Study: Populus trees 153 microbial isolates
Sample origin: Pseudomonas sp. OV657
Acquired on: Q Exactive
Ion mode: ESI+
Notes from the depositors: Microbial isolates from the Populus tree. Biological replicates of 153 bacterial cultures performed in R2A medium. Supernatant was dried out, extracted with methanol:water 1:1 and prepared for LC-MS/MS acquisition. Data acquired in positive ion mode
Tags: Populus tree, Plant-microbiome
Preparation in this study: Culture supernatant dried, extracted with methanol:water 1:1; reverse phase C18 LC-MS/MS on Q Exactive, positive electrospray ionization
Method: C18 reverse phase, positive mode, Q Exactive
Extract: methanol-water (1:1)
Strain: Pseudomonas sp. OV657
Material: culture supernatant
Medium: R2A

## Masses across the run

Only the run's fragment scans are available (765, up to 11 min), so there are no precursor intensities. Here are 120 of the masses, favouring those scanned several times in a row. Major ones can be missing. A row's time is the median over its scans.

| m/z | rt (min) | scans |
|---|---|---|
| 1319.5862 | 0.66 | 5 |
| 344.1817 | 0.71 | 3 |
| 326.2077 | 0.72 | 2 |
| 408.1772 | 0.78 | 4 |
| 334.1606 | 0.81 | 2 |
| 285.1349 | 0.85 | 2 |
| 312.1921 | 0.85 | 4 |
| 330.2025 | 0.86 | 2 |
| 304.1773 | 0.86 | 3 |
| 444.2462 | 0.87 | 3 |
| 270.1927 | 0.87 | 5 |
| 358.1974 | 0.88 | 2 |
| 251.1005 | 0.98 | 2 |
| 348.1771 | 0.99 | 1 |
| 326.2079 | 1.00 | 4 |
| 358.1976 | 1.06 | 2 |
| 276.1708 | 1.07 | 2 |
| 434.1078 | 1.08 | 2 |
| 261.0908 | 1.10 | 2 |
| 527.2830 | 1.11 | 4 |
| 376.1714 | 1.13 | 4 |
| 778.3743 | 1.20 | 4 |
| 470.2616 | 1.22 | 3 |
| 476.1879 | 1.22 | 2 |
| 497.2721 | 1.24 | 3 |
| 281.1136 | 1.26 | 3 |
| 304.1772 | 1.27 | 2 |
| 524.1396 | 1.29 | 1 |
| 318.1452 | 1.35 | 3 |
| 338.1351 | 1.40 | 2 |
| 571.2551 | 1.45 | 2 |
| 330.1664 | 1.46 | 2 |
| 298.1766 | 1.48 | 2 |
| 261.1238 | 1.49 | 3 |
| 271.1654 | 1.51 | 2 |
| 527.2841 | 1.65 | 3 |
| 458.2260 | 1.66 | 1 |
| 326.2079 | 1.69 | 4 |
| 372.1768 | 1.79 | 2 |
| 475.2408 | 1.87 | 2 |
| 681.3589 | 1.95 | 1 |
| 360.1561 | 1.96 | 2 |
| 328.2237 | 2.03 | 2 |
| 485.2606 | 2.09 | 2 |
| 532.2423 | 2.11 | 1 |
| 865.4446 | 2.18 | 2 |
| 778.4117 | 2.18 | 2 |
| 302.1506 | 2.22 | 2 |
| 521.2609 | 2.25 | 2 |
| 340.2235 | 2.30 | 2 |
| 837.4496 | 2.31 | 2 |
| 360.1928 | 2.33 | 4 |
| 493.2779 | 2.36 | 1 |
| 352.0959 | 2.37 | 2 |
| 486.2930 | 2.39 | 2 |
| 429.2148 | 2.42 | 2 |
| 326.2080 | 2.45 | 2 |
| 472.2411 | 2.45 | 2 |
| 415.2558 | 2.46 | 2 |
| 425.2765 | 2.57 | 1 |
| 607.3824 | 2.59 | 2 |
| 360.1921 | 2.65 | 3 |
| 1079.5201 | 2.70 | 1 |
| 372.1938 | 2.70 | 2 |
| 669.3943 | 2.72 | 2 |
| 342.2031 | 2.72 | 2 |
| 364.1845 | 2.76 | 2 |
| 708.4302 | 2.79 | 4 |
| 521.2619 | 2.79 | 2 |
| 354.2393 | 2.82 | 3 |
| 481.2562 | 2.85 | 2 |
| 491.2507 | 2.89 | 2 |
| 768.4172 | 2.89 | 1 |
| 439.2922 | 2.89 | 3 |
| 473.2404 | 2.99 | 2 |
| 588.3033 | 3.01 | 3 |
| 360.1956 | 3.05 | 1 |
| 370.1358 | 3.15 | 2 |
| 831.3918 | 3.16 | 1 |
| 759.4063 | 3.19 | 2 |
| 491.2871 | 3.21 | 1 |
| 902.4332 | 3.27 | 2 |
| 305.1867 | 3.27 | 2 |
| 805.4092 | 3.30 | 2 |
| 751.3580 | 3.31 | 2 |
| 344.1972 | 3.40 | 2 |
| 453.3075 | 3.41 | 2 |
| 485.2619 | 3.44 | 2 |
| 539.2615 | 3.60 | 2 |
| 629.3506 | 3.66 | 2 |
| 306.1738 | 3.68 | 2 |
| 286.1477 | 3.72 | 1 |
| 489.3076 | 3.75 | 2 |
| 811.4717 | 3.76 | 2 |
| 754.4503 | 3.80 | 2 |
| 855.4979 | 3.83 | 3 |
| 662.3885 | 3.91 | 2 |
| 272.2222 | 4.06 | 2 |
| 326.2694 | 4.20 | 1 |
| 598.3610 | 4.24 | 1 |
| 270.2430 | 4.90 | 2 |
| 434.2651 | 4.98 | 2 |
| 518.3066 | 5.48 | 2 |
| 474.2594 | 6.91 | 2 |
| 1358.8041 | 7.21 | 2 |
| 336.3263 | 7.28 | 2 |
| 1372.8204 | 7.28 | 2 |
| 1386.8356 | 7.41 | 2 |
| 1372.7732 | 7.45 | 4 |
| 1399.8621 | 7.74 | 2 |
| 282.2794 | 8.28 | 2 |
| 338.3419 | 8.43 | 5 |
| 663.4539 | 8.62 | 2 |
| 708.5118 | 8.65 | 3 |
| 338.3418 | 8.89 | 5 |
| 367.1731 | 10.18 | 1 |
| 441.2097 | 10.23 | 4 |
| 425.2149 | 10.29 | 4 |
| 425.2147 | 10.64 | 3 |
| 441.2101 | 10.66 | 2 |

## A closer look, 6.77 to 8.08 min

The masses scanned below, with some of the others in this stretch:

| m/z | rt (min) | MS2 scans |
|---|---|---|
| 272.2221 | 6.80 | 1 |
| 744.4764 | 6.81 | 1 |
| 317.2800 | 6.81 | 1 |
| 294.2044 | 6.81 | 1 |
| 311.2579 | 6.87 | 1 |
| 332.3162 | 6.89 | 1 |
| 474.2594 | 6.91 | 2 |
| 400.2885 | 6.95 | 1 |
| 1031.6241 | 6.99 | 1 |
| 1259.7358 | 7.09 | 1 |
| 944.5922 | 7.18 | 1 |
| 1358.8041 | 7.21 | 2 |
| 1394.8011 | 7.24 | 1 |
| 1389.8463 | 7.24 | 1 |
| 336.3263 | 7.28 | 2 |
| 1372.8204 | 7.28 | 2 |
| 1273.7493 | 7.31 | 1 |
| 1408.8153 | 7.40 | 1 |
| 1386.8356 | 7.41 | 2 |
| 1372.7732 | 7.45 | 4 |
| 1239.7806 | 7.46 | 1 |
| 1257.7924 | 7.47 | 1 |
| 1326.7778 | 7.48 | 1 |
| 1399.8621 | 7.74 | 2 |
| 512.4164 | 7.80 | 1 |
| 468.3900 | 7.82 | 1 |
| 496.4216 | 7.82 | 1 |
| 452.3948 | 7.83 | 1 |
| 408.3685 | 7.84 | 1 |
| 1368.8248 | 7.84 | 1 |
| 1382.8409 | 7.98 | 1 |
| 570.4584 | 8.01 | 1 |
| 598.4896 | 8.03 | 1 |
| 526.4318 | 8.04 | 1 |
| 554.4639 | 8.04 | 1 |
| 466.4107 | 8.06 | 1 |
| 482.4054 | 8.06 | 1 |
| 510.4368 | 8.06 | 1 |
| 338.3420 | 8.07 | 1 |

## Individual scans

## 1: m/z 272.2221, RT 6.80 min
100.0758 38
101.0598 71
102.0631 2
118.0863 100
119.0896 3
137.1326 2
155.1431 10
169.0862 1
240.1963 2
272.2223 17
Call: Composition C15H30NO3+; not identified further.

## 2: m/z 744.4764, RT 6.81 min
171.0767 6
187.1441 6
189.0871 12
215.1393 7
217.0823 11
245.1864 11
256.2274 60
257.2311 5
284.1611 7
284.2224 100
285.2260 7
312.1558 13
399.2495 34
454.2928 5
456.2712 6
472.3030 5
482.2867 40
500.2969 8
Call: Assigned product ions: 482.2867 C24H40N3O7+, 399.2495 C20H35N2O6+, 284.2224 C16H30NO3+, 256.2274 C15H30NO2+. C36H66N5O11+; most likely C36H65N5O11 as [M+H]+. No structure assigned.

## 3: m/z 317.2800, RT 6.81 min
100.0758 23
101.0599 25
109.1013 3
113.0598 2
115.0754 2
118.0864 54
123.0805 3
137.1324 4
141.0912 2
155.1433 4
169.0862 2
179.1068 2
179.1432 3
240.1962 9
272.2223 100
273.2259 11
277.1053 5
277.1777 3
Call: Tentative composition C17H37N2O3+.

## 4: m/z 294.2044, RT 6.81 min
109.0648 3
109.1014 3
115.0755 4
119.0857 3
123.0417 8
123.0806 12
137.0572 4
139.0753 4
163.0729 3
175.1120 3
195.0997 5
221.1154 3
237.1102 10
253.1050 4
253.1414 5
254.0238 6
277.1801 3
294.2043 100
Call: Fragment formulas: 195.0997 C9H16NaO3+, 123.0806 C8H11O+, 123.0417 C5H8NaO2+. Tentative composition C15H29NNaO3+.
Structure candidates for C15H29NO3 [M+Na]+, most likely first: Gly-C13:0, CCCCCCCCCCCCC(=O)NCC(=O)O (0.09); CCC(C)C(NC(=O)CCCCCC(C)C)C(=O)O (in silico) (0.03); CCC(C)CCCCC(=O)NC(CC(C)C)C(=O)O (in silico) (0.03); other (0.85)

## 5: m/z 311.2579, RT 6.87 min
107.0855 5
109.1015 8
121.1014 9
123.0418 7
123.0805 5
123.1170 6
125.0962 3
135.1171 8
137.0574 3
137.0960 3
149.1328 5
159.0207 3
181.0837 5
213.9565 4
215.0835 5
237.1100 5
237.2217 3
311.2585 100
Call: A weak lead: MG 16:1, C19H36O4, [M+H-H2O]+.

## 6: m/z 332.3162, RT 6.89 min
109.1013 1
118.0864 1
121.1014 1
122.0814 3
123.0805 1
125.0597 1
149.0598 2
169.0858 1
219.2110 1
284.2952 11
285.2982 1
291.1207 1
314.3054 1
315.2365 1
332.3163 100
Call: Tentative composition C19H42NO3+.

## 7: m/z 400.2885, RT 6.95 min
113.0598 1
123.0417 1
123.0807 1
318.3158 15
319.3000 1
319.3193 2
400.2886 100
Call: By mass alone: 123.0807 C8H11O+. Tentative formulas, best first: C22H42NO3S+, score 0.67. If right, neutral C22H41NO3S, [M+H]+. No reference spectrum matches.

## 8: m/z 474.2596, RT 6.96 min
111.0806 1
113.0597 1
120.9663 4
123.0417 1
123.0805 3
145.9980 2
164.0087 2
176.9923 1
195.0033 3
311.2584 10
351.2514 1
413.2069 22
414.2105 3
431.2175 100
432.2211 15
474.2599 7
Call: A weak lead: LPE 16:1, C21H42NO7P, [M+Na]+.

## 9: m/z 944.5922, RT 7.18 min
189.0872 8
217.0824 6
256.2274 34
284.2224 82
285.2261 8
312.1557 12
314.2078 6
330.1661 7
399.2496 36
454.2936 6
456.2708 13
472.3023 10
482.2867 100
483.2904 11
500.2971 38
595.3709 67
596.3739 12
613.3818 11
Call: Fragment formulas: 312.1557 C14H22N3O5+, 284.2224 C16H30NO3+, 256.2274 C15H30NO2+, 189.0872 C7H13N2O4+. C45H82N7O14+; most likely C45H81N7O14 as [M+H]+. No structure assigned.

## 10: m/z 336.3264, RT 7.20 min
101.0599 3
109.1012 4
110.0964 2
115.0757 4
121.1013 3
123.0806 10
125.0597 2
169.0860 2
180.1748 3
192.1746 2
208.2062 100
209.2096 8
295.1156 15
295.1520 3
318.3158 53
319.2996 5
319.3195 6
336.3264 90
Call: C22H42NO+; most likely C22H41NO as [M+H]+. No structure assigned.

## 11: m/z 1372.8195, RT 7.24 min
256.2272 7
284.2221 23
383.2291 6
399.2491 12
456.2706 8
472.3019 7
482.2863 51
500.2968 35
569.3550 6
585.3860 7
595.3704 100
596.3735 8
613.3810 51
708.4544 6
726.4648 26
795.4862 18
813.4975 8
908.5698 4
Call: Tentative composition C64H114N11O21+. Some main peaks are unassigned, so the spectrum may be mixed.

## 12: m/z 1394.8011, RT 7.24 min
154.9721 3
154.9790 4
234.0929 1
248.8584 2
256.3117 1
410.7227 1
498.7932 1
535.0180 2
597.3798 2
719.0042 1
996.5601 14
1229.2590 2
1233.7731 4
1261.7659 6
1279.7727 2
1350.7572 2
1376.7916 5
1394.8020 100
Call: Precursor loses H2O to 1376.7916. C64H113N11NaO21+; most likely C64H113N11O21 as [M+Na]+. No structure assigned. Another ion of the same compound would help confirm this.

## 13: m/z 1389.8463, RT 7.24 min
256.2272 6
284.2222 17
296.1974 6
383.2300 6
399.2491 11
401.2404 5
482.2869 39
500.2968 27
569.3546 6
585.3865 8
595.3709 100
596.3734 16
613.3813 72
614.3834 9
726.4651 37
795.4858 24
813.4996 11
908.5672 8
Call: Appears at about the same time as scan 12, and the two masses fit one molecule, C64H113N11O21, as [M+Na]+ there and [M+NH4]+ here. So this ion is probably C64H117N12O21+.

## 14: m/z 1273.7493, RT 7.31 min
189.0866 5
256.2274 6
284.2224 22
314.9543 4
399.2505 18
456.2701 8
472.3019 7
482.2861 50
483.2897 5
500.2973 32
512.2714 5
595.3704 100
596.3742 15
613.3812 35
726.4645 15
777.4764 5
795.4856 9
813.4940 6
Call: Tentative composition C62H113O26+. Another ion of the same compound would help confirm this. Some main peaks are unassigned, so the spectrum may be mixed.

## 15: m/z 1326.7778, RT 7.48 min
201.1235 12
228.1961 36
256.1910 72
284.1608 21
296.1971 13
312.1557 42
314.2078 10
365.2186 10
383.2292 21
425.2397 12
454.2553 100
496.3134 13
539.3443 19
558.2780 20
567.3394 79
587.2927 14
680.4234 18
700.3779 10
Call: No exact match. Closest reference: Arthrofactin, CCCCCCCC1CC(=O)NC(CC(C)C)C(=O)NC(CC(=O)O)C(=O)NC(C(C)O)C(=O)NC(CC(C)C)C(=O)NC(CC(C)C)C(=O)NC(CO)C(=O)NC(CC(C)C)C(=O)NC(CO)C(=O)NC(C(C)CC)C(=O)NC(C(C)CC)C(=O)NC(CC(=O)O)C(=O)O1 ([M+H]+ 1354.8080), shifted by -28.0313 (-C2H4). Formula C62H107N11O20, [M+H]+. Treat the relationship as a lead only.

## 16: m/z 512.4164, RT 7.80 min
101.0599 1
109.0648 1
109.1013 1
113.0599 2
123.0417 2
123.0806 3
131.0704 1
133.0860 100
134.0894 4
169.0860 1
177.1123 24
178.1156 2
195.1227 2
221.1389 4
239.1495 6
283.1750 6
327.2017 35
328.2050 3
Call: C26H58NO8+; most likely C26H54O8 as [M+NH4]+. No structure assigned.
Structure candidates for C26H54O8 [M+NH4]+, most likely first: Dodecylheptaglycol, CCCCCCCCCCCCOCCOCCOCCOCCOCCOCCOCCO (0.38); CCCCCCCCCCC(C)OCCOCCOCCOCCOCCOCCOCCO (in silico) (0.04); CCCCCCCC(CCCC)OCCOCCOCCOCCOCCOCCOCCO (0.04); other (0.54)

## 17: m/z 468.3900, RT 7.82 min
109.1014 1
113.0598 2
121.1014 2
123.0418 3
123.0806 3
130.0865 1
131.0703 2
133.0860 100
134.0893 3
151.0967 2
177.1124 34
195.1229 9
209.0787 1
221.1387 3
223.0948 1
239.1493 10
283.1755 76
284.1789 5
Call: C24H54NO7+; most likely C24H50O7 as [M+NH4]+. No structure assigned. Likely class: Organooxygen compounds.

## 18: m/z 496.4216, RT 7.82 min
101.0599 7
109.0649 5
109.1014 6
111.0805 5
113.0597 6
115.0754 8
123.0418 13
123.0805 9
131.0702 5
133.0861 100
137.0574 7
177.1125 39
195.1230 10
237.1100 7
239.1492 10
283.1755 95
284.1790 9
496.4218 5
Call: C26H58NO7+; most likely C26H54O7 as [M+NH4]+. No structure assigned. Likely class: Organooxygen compounds.
Structure candidates for C26H54O7 [M+NH4]+, most likely first: 3,6,9,12,15,18-Hexaoxadotriacontan-1-ol, CCCCCCCCCCCCCCOCCOCCOCCOCCOCCOCCO (0.43); CCCCCCCCCCCCC(C)OCCOCCOCCOCCOCCOCCO (in silico) (0.07); other (0.50)

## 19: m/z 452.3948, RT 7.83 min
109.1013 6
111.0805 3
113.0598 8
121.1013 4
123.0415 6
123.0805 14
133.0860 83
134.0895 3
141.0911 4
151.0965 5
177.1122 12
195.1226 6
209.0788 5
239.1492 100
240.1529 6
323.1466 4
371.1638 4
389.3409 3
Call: C24H54NO6+; most likely C24H50O6 as [M+NH4]+. No structure assigned.

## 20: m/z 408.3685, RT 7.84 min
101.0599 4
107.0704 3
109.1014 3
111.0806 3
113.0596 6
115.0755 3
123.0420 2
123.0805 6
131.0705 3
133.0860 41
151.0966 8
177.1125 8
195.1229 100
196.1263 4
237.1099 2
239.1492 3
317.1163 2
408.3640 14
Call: [M+NH4]+ of C22H46O5; a weak lead is 2-[2-[2-(2-tetradecoxyethoxy)ethoxy]ethoxy]ethanol, CCCCCCCCCCCCCCOCCOCCOCCOCCO or something close to it. Likely class: Organooxygen compounds.

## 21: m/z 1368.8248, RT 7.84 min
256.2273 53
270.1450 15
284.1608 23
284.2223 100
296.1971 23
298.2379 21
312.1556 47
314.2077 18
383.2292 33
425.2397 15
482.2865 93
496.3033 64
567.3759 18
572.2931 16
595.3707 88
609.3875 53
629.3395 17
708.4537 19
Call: Best formula C65H113N11O20 as [M+H]+; not identified further.

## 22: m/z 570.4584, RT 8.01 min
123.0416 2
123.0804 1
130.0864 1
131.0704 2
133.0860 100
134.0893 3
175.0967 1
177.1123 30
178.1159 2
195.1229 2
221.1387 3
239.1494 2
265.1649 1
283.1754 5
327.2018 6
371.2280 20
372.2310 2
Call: Assigned ions: 177.1123 C8H17O4+, 133.0860 C6H13O3+. C29H64NO9+; most likely C29H60O9 as [M+NH4]+. No structure assigned.
Structure candidates for C29H60O9 [M+NH4]+, most likely first: CCCCCCCCCCCC(C)OCCOCCOCCOCCOCCOCCOCCOCCO (0.27); CCCCCCCCCCCCCOCCOCCOCCOCCOCCOCCOCCOCCO (0.18); other (0.55)

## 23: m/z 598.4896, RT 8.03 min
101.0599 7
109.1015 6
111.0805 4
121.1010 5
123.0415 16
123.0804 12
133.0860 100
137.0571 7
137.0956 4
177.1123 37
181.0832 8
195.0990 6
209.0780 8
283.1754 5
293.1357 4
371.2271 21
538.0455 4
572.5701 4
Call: Tentative composition C31H68NO9+.
Structure candidates for C31H64O9 [M+NH4]+, most likely first: CCCCCCCCCCCCCCCOCCOCCOCCOCCOCCOCCOCCOCCO (0.35); other (0.65)

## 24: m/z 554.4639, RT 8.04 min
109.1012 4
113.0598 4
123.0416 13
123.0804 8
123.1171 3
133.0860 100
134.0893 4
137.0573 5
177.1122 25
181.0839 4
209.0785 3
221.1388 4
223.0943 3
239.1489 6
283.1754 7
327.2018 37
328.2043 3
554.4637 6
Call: By mass alone: 133.0860 C6H13O3+, 123.0804 C8H11O+. Possible markers: 133.0860 (polyethylene glycol unit). Formula: undetermined. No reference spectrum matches.

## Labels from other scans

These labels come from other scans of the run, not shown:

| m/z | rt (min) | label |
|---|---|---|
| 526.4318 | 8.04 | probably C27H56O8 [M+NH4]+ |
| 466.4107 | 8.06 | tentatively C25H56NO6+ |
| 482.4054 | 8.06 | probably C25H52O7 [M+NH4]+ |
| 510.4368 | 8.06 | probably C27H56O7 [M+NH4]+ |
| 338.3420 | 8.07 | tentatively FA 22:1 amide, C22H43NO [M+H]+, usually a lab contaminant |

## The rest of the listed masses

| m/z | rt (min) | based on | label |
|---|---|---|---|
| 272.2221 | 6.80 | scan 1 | C15H30NO3+ |
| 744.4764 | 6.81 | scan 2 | probably C36H65N5O11 [M+H]+ |
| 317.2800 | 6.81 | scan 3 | tentatively C17H37N2O3+ |
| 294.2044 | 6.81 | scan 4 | tentatively C15H29NNaO3+ |
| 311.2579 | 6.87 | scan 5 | tentatively MG 16:1, C19H36O4 [M+H-H2O]+ |
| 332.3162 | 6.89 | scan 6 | tentatively C19H42NO3+ |
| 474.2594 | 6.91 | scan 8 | tentatively LPE 16:1, C21H42NO7P [M+Na]+ |
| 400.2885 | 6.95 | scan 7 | unknown |
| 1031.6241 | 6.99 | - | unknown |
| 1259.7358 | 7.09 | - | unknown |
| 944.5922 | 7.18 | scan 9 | probably C45H81N7O14 [M+H]+ |
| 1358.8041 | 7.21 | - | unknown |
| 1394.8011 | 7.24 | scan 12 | probably C64H113N11O21 [M+Na]+ |
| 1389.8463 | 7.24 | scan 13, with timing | probably [M+NH4]+ of the molecule that gives 1394.8011 (C64H113N11O21) |
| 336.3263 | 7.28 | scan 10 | probably C22H41NO [M+H]+ |
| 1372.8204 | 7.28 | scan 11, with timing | probably [M+H]+ of the molecule that gives 1394.8011 (C64H113N11O21) |
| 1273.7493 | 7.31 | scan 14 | tentatively C62H113O26+ (the spectrum may be mixed) |
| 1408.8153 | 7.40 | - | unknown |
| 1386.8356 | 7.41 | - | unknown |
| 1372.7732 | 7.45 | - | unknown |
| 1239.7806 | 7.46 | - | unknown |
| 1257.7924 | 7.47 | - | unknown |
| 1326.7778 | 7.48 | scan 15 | probably C62H107N11O20 [M+H]+ |
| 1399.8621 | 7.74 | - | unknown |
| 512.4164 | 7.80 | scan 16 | probably C26H54O8 [M+NH4]+ |
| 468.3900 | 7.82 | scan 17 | probably C24H50O7 [M+NH4]+ |
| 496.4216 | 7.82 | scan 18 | probably C26H54O7 [M+NH4]+ |
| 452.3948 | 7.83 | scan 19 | probably C24H50O6 [M+NH4]+ |
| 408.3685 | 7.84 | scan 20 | tentatively 2-[2-[2-(2-tetradecoxyethoxy)ethoxy]ethoxy]ethanol or an isomer, C22H46O5 [M+NH4]+, usually a lab contaminant |
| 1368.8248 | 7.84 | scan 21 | probably C65H113N11O20 [M+H]+ |
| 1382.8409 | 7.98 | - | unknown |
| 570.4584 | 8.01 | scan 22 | probably C29H60O9 [M+NH4]+ |
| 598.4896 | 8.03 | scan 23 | tentatively C31H68NO9+ |
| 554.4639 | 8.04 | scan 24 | unknown |

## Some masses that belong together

- At 7.24 min, 3 masses probably come from one molecule, C64H113N11O21: 1394.8011 [M+Na]+, 1372.8204 [M+H]+ and 1389.8463 [M+NH4]+.